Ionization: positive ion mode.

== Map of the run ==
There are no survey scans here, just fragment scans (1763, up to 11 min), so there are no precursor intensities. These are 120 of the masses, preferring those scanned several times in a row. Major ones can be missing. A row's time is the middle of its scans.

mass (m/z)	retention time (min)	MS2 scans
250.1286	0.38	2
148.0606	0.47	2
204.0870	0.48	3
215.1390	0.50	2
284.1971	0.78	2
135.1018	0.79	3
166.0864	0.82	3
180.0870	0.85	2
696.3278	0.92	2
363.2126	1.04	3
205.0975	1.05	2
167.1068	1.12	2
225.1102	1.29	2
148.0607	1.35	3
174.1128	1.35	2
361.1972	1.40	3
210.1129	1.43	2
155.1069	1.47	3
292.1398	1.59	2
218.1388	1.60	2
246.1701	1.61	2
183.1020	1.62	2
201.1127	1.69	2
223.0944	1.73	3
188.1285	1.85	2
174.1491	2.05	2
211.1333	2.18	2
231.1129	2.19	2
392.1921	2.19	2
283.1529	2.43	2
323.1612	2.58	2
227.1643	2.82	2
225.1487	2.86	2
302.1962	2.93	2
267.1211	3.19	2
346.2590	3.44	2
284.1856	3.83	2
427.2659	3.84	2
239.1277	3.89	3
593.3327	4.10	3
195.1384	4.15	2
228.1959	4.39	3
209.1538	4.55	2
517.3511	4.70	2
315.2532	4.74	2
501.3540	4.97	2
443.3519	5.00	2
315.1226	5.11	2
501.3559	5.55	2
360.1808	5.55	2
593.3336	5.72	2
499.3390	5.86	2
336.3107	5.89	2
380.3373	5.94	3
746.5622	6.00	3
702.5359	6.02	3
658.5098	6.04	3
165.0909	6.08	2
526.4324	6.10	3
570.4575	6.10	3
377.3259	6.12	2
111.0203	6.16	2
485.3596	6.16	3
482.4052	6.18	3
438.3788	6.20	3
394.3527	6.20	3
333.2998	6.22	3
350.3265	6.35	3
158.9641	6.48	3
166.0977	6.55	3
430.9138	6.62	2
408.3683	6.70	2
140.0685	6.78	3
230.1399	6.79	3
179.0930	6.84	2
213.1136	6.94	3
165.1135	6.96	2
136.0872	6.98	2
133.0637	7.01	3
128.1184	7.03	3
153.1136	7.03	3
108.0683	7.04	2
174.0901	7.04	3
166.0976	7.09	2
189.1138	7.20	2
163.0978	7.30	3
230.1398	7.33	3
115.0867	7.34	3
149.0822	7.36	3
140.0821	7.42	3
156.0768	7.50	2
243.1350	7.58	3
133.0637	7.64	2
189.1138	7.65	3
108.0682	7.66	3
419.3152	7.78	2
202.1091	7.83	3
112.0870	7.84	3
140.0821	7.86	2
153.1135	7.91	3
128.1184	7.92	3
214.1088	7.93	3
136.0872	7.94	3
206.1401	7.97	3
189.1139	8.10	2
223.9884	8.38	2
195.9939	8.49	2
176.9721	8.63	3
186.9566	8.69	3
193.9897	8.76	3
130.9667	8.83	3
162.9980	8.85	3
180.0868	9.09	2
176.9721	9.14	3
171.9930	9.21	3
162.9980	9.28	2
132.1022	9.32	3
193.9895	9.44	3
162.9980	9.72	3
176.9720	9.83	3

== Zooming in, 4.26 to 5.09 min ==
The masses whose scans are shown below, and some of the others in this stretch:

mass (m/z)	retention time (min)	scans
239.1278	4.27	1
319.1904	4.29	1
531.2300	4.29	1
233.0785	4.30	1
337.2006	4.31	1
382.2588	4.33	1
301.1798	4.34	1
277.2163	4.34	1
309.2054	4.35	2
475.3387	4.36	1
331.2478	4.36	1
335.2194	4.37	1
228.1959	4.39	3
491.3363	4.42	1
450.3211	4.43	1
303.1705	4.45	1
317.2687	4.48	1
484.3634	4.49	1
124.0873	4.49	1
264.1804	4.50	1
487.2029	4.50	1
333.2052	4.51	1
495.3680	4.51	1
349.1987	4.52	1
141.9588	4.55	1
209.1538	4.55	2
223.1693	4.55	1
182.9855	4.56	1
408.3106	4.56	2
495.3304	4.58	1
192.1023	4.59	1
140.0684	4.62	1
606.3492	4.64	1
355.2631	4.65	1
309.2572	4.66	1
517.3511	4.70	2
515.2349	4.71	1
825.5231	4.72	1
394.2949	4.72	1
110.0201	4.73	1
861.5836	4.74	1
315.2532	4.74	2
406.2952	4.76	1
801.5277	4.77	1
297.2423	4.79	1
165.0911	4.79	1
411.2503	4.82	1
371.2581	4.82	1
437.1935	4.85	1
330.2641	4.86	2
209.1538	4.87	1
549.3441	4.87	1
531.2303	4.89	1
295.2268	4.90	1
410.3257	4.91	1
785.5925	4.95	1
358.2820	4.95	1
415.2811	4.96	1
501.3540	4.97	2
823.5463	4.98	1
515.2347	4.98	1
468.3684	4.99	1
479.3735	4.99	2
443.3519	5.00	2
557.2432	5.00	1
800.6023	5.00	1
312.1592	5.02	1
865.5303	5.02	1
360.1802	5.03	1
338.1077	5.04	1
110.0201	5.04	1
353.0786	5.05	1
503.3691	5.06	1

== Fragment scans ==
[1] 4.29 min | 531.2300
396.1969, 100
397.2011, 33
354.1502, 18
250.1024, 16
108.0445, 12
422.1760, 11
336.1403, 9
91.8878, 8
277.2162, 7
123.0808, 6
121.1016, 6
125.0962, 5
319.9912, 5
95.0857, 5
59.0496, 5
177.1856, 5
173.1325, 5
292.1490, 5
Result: Ion formula probably C31H32FN2O5+. (p = 0.58).
Peak assignments: m/z 59.0496 C3H7O+; m/z 95.0857 C7H11+; m/z 108.0445 C6H6NO+; m/z 125.0962 C8H13O+; m/z 173.1325 C13H17+; m/z 250.1024 C17H13FN+; m/z 292.1490 C20H19FN+; m/z 336.1403 C21H19FNO2+

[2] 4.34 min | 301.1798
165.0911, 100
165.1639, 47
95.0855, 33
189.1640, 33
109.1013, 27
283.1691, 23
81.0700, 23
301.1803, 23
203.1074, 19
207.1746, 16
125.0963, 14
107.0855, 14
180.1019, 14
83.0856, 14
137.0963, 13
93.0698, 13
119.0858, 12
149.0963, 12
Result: Composition C19H25O3+; not identified further. (p = 0.99).
Peak assignments: m/z 81.0700 C6H9+; m/z 83.0856 C6H11+; m/z 93.0698 C7H9+; m/z 95.0855 C7H11+; m/z 107.0855 C8H11+; m/z 109.1013 C8H13+; m/z 119.0858 C9H11+; m/z 125.0963 C8H13O+; m/z 137.0963 C9H13O+; m/z 149.0963 C10H13O+; m/z 165.0911 C10H13O2+; m/z 165.1639 C12H21+; m/z 189.1640 C14H21+; m/z 203.1074 C13H15O2+ loss of C6H10O; m/z 283.1691 C19H23O2+ loss of H2O; m/z 301.1803 precursor

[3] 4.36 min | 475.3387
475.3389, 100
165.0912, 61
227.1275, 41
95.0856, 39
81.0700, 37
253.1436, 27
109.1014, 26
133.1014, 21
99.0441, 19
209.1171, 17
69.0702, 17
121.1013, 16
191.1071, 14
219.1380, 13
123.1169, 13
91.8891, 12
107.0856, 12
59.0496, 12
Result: Ion formula probably C27H48NaO5+. Another ion of the same compound would help confirm this. (p = 0.70).
Peak assignments: m/z 59.0496 C3H7O+; m/z 69.0702 C5H9+; m/z 81.0700 C6H9+; m/z 95.0856 C7H11+; m/z 99.0441 C5H7O2+; m/z 107.0856 C8H11+; m/z 109.1014 C8H13+; m/z 121.1013 C9H13+; m/z 123.1169 C9H15+; m/z 133.1014 C10H13+; m/z 165.0912 C10H13O2+; m/z 191.1071 C12H15O2+; m/z 209.1171 C12H17O3+; m/z 219.1380 C14H19O2+; m/z 227.1275 C12H19O4+; m/z 253.1436 C14H21O4+; m/z 475.3389 precursor

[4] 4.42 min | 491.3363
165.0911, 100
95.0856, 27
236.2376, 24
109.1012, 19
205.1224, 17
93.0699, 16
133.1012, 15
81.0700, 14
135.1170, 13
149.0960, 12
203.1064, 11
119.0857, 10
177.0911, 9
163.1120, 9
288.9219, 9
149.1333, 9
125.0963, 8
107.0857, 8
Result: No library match. Ranked ion formulas (unconfirmed): C29H47O6+, score 0.70. Assuming C29H47O6+: assigned product ions: 205.1224 C13H17O2+, 203.1064 C13H15O2+, 177.0911 C11H13O2+, 165.0911 C10H13O2+, 163.1120 C11H15O+, 149.1333 C11H17+, 149.0960 C10H13O+, 135.1170 C10H15+, 133.1012 C10H13+, 125.0963 C8H13O+, 119.0857 C9H11+, 109.1012 C8H13+, 107.0857 C8H11+, 95.0856 C7H11+, 93.0699 C7H9+, 81.0700 C6H9+.

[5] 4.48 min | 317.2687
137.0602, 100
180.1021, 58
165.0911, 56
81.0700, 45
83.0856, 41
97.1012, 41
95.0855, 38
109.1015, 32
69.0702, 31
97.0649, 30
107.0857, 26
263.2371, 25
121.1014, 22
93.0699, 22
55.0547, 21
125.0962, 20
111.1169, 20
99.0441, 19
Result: Ion formula probably C18H37O4+. (p = 0.86).
Structure candidates for C18H36O4 [M+H]+, most likely first: 9,10-Dihydroxystearic acid, CCCCCCCCC(O)C(O)CCCCCCCC(=O)O (0.07); 15,16-Dihydroxyoctadecanoic acid, CCC(O)C(O)CCCCCCCCCCCCCC(=O)O (0.04); 12,18-dihydroxyoctadecanoate, O=C(O)CCCCCCCCCCC(O)CCCCCCO (0.03); something else (0.86)
Peak assignments: m/z 55.0547 C4H7+; m/z 69.0702 C5H9+; m/z 81.0700 C6H9+; m/z 83.0856 C6H11+; m/z 93.0699 C7H9+; m/z 95.0855 C7H11+; m/z 97.0649 C6H9O+; m/z 97.1012 C7H13+; m/z 99.0441 C5H7O2+; m/z 107.0857 C8H11+; m/z 109.1015 C8H13+; m/z 111.1169 C8H15+; m/z 121.1014 C9H13+; m/z 125.0962 C8H13O+; m/z 263.2371 C18H31O+ loss of 3 H2O

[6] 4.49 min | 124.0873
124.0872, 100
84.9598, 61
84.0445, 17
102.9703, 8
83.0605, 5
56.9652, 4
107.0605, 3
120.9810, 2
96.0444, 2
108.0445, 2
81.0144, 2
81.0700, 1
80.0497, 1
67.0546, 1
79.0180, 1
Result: Ion formula probably C6H10N3+. This spectrum alone may not be enough to confirm it.

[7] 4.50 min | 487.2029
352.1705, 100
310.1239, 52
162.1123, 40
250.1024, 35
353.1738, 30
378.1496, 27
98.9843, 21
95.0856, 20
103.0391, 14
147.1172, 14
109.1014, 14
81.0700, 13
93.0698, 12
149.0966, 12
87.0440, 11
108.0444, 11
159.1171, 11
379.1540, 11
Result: C29H28FN2O4+; most likely C29H27FN2O4 as [M+H]+. No structure assigned. A better scan would help confirm this. (p = 0.90).
Structure candidates for C29H27FN2O4 [M+H]+, most likely first: CC(C)c1c(C(=O)Nc2ccc(O)cc2)c(-c2ccccc2)c(-c2ccc(F)cc2)n1CCC(=O)O (in silico) (0.18); something else (0.82)
Peak assignments: m/z 81.0700 C6H9+; m/z 87.0440 C4H7O2+; m/z 93.0698 C7H9+; m/z 95.0856 C7H11+; m/z 103.0391 C4H7O3+; m/z 108.0444 C6H6NO+; m/z 109.1014 C8H13+; m/z 159.1171 C12H15+; m/z 162.1123 C7H16NO3+; m/z 250.1024 C17H13FN+

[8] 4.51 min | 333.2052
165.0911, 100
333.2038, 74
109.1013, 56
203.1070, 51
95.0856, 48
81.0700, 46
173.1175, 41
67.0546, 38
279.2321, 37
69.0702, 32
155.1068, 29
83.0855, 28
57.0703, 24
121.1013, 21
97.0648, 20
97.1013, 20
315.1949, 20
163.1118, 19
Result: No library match. Ranked ion formulas (unconfirmed): C20H29O4+, score 0.86. Assuming C20H29O4+: peaks explained: 315.1949 C20H27O3+, 203.1070 C13H15O2+, 173.1175 C9H17O3+, 165.0911 C10H13O2+, 163.1118 C11H15O+, 155.1068 C9H15O2+, 121.1013 C9H13+, 109.1013 C8H13+, 97.1013 C7H13+, 97.0648 C6H9O+, 95.0856 C7H11+, 83.0855 C6H11+, 81.0700 C6H9+, 69.0702 C5H9+, 67.0546 C5H7+, 57.0703 C4H9+. Precursor loses H2O to 315.1949.

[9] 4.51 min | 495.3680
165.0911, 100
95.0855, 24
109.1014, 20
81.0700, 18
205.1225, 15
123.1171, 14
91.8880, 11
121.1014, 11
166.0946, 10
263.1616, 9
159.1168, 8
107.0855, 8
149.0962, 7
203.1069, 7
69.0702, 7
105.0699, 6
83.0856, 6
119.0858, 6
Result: C29H51O6+; most likely C29H50O6 as [M+H]+. No structure assigned. (p = 0.89). Likely class: Prenol lipids.
Peak assignments: m/z 69.0702 C5H9+; m/z 81.0700 C6H9+; m/z 83.0856 C6H11+; m/z 95.0855 C7H11+; m/z 105.0699 C8H9+; m/z 107.0855 C8H11+; m/z 109.1014 C8H13+; m/z 119.0858 C9H11+; m/z 121.1014 C9H13+; m/z 123.1171 C9H15+; m/z 149.0962 C10H13O+; m/z 159.1168 C12H15+; m/z 165.0911 C10H13O2+; m/z 203.1069 C13H15O2+; m/z 205.1225 C13H17O2+

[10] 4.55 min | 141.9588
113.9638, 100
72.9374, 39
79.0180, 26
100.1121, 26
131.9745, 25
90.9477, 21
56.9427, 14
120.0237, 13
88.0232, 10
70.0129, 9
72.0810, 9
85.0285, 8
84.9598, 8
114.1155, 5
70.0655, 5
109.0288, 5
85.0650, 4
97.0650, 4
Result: Reads as iron adduct ion (FeC3H4NO2+). (p = 0.97)

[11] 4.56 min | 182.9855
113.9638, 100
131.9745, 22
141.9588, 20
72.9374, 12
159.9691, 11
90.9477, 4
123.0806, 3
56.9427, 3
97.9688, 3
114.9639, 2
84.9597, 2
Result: Likely inorganic or metal-containing ion. (p = 0.80)

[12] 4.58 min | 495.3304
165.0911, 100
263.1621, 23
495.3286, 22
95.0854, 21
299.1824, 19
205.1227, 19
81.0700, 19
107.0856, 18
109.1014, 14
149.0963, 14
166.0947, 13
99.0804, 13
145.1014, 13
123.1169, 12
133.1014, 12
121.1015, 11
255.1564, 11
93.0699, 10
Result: Ion formula probably C28H47O7+. A better scan would help confirm this. (p = 0.89).
Structure candidates for C28H46O7 [M+H]+, most likely first: Pladienolide A, CCC(O)C(C)C1OC1CC(C)C=CC=C(C)C1OC(=O)CC(O)CCC(C)(O)C(O)C=CC1C (0.08); CCC(O)C(C)C1OC1CC(C)C=CC=CC1OC(=O)C(C)C(O)CCC(C)(O)C(O)C=CC1C (0.06); CCC(O)C(C)C1OC1CC(C)(O)C=CC=C(C)C1OC(=O)CC(O)CCC(C)(O)CC=CC1C (0.03); something else (0.83)
Peak assignments: m/z 81.0700 C6H9+; m/z 93.0699 C7H9+; m/z 95.0854 C7H11+; m/z 99.0804 C6H11O+; m/z 107.0856 C8H11+; m/z 109.1014 C8H13+; m/z 121.1015 C9H13+; m/z 123.1169 C9H15+; m/z 133.1014 C10H13+; m/z 145.1014 C11H13+; m/z 149.0963 C10H13O+; m/z 165.0911 C10H13O2+; m/z 205.1227 C13H17O2+; m/z 495.3286 precursor

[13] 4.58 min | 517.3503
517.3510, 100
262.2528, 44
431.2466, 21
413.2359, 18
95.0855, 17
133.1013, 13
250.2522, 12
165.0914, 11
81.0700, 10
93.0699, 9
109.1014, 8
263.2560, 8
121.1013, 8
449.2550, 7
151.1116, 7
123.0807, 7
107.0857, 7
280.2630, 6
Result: C29H50NaO6+; most likely C29H50O6 as [M+Na]+. No structure assigned. (p = 0.83). Likely class: Prenol lipids. Another ion of the same compound would help confirm this.
Peak assignments: m/z 81.0700 C6H9+; m/z 93.0699 C7H9+; m/z 95.0855 C7H11+; m/z 107.0857 C8H11+; m/z 109.1014 C8H13+; m/z 121.1013 C9H13+; m/z 123.0807 C8H11O+; m/z 133.1013 C10H13+; m/z 151.1116 C10H15O+; m/z 165.0914 C10H13O2+; m/z 517.3510 precursor

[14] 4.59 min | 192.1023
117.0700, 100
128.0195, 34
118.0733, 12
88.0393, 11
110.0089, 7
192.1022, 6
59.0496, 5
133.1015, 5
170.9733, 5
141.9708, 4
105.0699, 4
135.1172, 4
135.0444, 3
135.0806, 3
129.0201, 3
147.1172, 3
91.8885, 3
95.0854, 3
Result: Ion formula probably C11H14NO2+. (p = 0.76).
Peak assignments: m/z 59.0496 C3H7O+; m/z 88.0393 C3H6NO2+; m/z 105.0699 C8H9+ loss of C3H5NO2; m/z 117.0700 C9H9+ loss of C2H5NO2; m/z 133.1015 C10H13+ loss of CHNO2; m/z 192.1022 precursor

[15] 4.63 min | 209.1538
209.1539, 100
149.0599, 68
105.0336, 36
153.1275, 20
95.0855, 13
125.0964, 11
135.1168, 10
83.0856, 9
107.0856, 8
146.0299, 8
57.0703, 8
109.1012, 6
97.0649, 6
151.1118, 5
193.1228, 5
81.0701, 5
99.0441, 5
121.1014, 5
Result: Ion formula probably C13H21O2+. (p = 0.67).
Peak assignments: m/z 57.0703 C4H9+; m/z 81.0701 C6H9+; m/z 83.0856 C6H11+; m/z 95.0855 C7H11+; m/z 97.0649 C6H9O+; m/z 99.0441 C5H7O2+; m/z 105.0336 C7H5O+; m/z 107.0856 C8H11+; m/z 109.1012 C8H13+; m/z 121.1014 C9H13+ loss of C4H8O2; m/z 125.0964 C8H13O+ loss of C5H8O; m/z 135.1168 C10H15+ loss of C3H6O2; m/z 151.1118 C10H15O+ loss of C3H6O; m/z 153.1275 C10H17O+ loss of C3H4O; m/z 193.1228 C12H17O2+ loss of CH4; m/z 209.1539 precursor

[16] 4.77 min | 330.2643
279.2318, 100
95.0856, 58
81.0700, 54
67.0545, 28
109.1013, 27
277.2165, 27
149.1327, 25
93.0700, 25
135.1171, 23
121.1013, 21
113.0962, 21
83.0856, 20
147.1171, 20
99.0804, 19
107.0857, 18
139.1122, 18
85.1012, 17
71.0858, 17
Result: C18H36NO4+; most likely C18H32O4 as [M+NH4]+. No structure assigned. (p = 0.96). Likely class: Fatty Acyls.
Peak assignments: m/z 67.0545 C5H7+; m/z 71.0858 C5H11+; m/z 81.0700 C6H9+; m/z 83.0856 C6H11+; m/z 85.1012 C6H13+; m/z 93.0700 C7H9+; m/z 95.0856 C7H11+; m/z 99.0804 C6H11O+; m/z 107.0857 C8H11+; m/z 109.1013 C8H13+; m/z 113.0962 C7H13O+; m/z 121.1013 C9H13+; m/z 135.1171 C10H15+; m/z 139.1122 C9H15O+; m/z 147.1171 C11H15+; m/z 149.1327 C11H17+; m/z 277.2165 C18H29O2+ loss of 2 H2O + NH3

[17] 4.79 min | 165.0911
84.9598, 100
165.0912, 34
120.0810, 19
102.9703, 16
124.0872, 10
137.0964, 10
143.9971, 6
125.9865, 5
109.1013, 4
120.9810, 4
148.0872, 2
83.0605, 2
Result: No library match. Formula: undetermined. Precursor loses CO to 137.0964. Low-mass fragments fit 137.0964 C9H13O+, 124.0872 C6H10N3+, 120.0810 C8H10N+. Often a marker: 120.0810 (phenylalanine immonium); isomers are possible.

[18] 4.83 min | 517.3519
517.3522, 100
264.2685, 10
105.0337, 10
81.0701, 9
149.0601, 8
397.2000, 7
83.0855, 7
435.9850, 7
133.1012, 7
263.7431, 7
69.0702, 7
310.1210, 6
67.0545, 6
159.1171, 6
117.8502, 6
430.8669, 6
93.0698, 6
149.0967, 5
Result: Ion formula probably C31H49O6+. (p = 0.76).
Structure candidates for C31H48O6 [M+H]+, most likely first: Fusidic acid, CC(=O)OC1CC2(C)C(CC(O)C3C4(C)CCC(O)C(C)C4CCC32C)C1=C(CCC=C(C)C)C(=O)O (0.29); CCOC(=O)C1CC1C(C)C1CCC2C3C(OC(C)=O)CC4CC(OC(C)=O)CCC4(C)C3CCC12C (0.06); something else (0.65)
Peak assignments: m/z 67.0545 C5H7+; m/z 69.0702 C5H9+; m/z 81.0701 C6H9+; m/z 83.0855 C6H11+; m/z 93.0698 C7H9+; m/z 105.0337 C7H5O+; m/z 133.1012 C10H13+; m/z 149.0601 C9H9O2+; m/z 149.0967 C10H13O+; m/z 159.1171 C12H15+; m/z 517.3522 precursor

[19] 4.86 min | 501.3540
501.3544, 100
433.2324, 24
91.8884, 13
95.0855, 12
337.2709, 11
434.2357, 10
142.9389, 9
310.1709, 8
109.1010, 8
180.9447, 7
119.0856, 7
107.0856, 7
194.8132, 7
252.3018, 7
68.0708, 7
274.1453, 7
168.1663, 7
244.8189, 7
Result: Composition C29H50NaO5+; not identified further. Another ion of the same compound would help confirm this.

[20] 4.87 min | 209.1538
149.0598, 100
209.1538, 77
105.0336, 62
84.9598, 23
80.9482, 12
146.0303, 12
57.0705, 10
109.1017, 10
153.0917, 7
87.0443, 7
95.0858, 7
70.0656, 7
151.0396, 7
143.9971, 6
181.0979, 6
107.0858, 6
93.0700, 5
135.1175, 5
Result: Ion formula probably C13H21O2+. Some main peaks are unassigned, so the spectrum may be mixed.

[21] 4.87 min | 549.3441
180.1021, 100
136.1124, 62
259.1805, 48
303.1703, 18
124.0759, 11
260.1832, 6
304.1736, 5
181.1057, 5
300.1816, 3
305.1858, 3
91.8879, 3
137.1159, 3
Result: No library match. Formula: undetermined. Low-mass fragments fit 136.1124 C9H14N+, 124.0759 C7H10NO+.

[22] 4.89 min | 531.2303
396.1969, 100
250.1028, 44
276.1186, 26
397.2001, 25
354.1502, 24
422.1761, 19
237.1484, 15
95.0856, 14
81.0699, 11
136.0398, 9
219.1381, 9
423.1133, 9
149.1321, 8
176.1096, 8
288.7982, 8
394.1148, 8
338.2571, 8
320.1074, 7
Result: Ion formula probably C31H32FN2O5+. (p = 0.58).
Peak assignments: m/z 81.0699 C6H9+; m/z 95.0856 C7H11+; m/z 149.1321 C11H17+; m/z 219.1381 C14H19O2+; m/z 237.1484 C14H21O3+; m/z 250.1028 C17H13FN+; m/z 276.1186 C19H15FN+

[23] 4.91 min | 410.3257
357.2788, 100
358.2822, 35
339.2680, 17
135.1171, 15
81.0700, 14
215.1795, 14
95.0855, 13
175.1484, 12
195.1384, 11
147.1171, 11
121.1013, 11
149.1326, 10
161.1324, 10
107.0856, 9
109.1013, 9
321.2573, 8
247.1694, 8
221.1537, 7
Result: [M+NH4]+, C24H40O4, C12CCC(C(C)CCC(=O)O)C1(C)C(O)CC1C2CCC2CC(O)CCC21C, Deoxycholic acid [level 2] Ambiguous: ChenoDeoxyCholic acid (CC(CCC(=O)O)C1CCC2C3C(O)CC4CC(O)CCC4(C)C3CCC12C) fits too. Class: Lipids and lipid-like molecules > Steroids and steroid derivatives.
Peak assignments: m/z 81.0700 C6H9+; m/z 95.0855 C7H11+; m/z 107.0856 C8H11+; m/z 109.1013 C8H13+; m/z 121.1013 C9H13+; m/z 135.1171 C10H15+; m/z 147.1171 C11H15+; m/z 149.1326 C11H17+; m/z 161.1324 C12H17+; m/z 175.1484 C13H19+; m/z 195.1384 C12H19O2+; m/z 215.1795 C16H23+; m/z 221.1537 C14H21O2+; m/z 321.2573 C24H33+; m/z 339.2680 C24H35O+; m/z 357.2788 C24H37O2+ loss of 2 H2O + NH3

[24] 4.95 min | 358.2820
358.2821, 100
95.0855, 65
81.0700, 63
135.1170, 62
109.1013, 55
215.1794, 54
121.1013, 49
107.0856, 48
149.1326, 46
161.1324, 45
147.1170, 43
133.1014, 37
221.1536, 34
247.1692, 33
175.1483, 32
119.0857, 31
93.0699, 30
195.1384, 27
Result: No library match. Formula: undetermined. Low-mass fragments fit 161.1324 C12H17+, 149.1326 C11H17+, 147.1170 C11H15+, 135.1170 C10H15+, 133.1014 C10H13+, 121.1013 C9H13+, 119.0857 C9H11+, 109.1013 C8H13+, 107.0856 C8H11+, 95.0855 C7H11+, 93.0699 C7H9+, 81.0700 C6H9+.

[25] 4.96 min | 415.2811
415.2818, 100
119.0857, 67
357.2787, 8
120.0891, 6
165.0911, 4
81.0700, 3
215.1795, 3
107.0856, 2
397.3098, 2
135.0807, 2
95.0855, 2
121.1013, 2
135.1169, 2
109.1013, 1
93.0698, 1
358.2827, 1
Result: Appears at about the same time as scan 23, and the two masses fit one molecule, C24H40O4, as [M+NH4]+ there and [M+Na]+ here. Tentatively Deoxycholic acid, CC(CCC(=O)O)C1CCC2C3CCC4CC(O)CCC4(C)C3CC(O)C12C (C24H40O4, [M+Na]+). (p = 0.64).
Structure candidates for C24H40O4 [M+Na]+, most likely first: Deoxycholic acid, CC(CCC(=O)O)C1CCC2C3CCC4CC(O)CCC4(C)C3CC(O)C12C (0.64); something else (0.36)
Peak assignments: m/z 81.0700 C6H9+; m/z 119.0857 C9H11+; m/z 165.0911 C10H13O2+; m/z 357.2787 C24H37O2+; m/z 415.2818 precursor

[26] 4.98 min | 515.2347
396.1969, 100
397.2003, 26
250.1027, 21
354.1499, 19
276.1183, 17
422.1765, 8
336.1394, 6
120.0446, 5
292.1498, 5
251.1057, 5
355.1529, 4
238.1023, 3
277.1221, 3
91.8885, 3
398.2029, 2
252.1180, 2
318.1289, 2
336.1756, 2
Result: [M+H]+ of C31H31FN2O4, probably CC(C)c1c(C(=O)Nc2ccccc2)c(-c2ccccc2)c(-c2ccc(F)cc2)n1CCC(O)CC(=O)O. (p = 0.71). Likely class: Pyrroles.
Structure candidates for C31H31FN2O4 [M+H]+, most likely first: CC(C)c1c(C(=O)Nc2ccccc2)c(-c2ccccc2)c(-c2ccc(F)cc2)n1CCC(O)CC(=O)O (0.71); something else (0.29)
Peak assignments: m/z 120.0446 C7H6NO+; m/z 250.1027 C17H13FN+; m/z 276.1183 C19H15FN+; m/z 292.1498 C20H19FN+

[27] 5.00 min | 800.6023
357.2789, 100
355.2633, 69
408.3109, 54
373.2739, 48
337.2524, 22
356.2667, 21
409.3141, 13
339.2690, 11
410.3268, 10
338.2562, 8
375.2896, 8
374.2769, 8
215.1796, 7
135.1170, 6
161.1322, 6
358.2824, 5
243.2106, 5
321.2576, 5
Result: Ion formula probably C48H82NO8+. Another ion of the same compound would help confirm this. (p = 0.71).
Peak assignments: m/z 135.1170 C10H15+; m/z 161.1322 C12H17+; m/z 215.1796 C16H23+; m/z 243.2106 C18H27+; m/z 321.2576 C24H33+; m/z 337.2524 C24H33O+; m/z 339.2690 C24H35O+; m/z 355.2633 C24H35O2+; m/z 357.2789 C24H37O2+; m/z 373.2739 C24H37O3+; m/z 375.2896 C24H39O3+; m/z 408.3109 C24H42NO4+; m/z 410.3268 C24H44NO4+

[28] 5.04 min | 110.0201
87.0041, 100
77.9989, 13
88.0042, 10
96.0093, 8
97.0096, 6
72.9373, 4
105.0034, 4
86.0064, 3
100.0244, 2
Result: Likely inorganic or metal-containing ion. A better scan would help confirm this. (p = 0.89)

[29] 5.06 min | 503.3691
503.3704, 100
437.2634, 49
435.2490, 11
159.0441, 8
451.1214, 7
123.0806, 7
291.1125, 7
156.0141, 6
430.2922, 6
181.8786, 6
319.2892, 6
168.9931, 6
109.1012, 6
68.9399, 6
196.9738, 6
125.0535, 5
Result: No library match. Formula: undetermined. Low-mass fragments fit 123.0806 C8H11O+, 109.1012 C8H13+.

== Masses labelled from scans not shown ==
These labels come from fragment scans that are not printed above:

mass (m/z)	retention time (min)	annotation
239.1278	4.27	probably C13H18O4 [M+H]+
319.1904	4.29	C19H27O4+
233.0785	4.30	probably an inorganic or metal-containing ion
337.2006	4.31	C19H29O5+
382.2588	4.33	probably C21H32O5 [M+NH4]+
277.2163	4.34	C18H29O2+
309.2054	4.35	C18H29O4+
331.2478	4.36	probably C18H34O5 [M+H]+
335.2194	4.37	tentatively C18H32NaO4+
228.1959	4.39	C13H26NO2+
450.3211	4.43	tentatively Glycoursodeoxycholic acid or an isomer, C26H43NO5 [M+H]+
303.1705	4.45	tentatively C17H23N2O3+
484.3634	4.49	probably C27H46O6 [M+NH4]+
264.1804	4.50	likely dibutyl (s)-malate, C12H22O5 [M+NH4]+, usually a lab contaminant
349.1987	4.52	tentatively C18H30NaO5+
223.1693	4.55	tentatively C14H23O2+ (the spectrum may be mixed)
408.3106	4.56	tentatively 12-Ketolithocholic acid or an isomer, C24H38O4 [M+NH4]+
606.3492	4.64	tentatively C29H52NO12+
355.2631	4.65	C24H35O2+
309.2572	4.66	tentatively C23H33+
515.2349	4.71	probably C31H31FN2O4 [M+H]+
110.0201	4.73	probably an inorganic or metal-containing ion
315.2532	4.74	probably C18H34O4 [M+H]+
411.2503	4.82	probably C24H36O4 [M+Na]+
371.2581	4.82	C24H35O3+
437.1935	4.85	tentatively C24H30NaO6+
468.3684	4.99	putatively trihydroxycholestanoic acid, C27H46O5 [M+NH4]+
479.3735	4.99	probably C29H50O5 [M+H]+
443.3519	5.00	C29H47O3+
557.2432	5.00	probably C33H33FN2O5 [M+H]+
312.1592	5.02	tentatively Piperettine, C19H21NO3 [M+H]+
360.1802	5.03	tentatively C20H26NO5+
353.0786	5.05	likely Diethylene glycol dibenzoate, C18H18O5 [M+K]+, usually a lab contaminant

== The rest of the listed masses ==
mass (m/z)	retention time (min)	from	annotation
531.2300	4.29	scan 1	tentatively C31H32FN2O5+
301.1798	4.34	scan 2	C19H25O3+
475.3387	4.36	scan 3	tentatively C27H48NaO5+
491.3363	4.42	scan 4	unknown
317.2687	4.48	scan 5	tentatively C18H37O4+
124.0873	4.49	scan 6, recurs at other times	tentatively C6H10N3+ (perhaps background, or a peak's tail)
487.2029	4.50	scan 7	probably C29H27FN2O4 [M+H]+
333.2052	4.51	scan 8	unknown
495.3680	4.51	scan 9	probably C29H50O6 [M+H]+
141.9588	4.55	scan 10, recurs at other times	probably an iron adduct ion (perhaps background, or a peak's tail)
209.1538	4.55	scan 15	tentatively C13H21O2+
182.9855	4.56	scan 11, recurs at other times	probably an inorganic or metal-containing ion (perhaps background, or a peak's tail)
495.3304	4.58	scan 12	tentatively C28H47O7+
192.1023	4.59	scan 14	tentatively C11H14NO2+
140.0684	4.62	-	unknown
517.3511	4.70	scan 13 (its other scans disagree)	probably C29H50O6 [M+Na]+
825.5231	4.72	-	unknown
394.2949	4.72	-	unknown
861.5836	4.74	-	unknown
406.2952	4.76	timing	probably [M+NH4]+ of the molecule that gives 411.2503 (C24H36O4)
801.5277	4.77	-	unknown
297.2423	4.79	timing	probably [M+H-H2O]+ of the molecule that gives 315.2532 (C18H34O4)
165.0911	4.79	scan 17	unknown
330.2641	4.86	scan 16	probably C18H32O4 [M+NH4]+
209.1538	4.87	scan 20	tentatively C13H21O2+ (the spectrum may be mixed)
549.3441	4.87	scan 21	unknown
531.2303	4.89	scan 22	tentatively C31H32FN2O5+
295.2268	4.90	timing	probably [M+H-H2O]+ of the molecule that gives 330.2641 (C18H32O4)
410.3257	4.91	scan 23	putatively Deoxycholic acid or an isomer, C24H40O4 [M+NH4]+
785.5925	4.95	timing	probably [2M+H]+ of the molecule that gives 410.3257 (putatively Deoxycholic acid or an isomer)
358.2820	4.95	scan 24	unknown
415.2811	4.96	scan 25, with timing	probably [M+Na]+ of the molecule that gives 410.3257 (putatively Deoxycholic acid or an isomer)
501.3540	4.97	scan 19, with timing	probably [M+Na]+ of the molecule that gives 479.3735 (C29H50O5)
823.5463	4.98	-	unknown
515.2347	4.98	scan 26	likely CC(C)c1c(C(=O)Nc2ccccc2)c(-c2ccccc2)c(-c2ccc(F)cc2)n1CCC(O)CC(=O)O, C31H31FN2O4 [M+H]+
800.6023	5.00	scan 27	tentatively C48H82NO8+
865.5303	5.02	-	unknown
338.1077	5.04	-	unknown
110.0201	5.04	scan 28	probably an inorganic or metal-containing ion
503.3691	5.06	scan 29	unknown

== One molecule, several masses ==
- At 4.74 min, 2 masses probably come from one molecule, C18H34O4: 315.2532 [M+H]+ and 297.2423 [M+H-H2O]+.
- At 4.82 min, 2 masses probably come from one molecule, C24H36O4: 411.2503 [M+Na]+ and 406.2952 [M+NH4]+.
- At 4.86 min, 2 masses probably come from one molecule, C18H32O4: 330.2641 [M+NH4]+ and 295.2268 [M+H-H2O]+.
- At 4.91 min, 3 masses probably come from one molecule, putatively Deoxycholic acid or an isomer (C24H40O4): 410.3257 [M+NH4]+, 415.2811 [M+Na]+ and 785.5925 [2M+H]+.
- At 4.99 min, 2 masses probably come from one molecule, C29H50O5: 479.3735 [M+H]+ and 501.3540 [M+Na]+.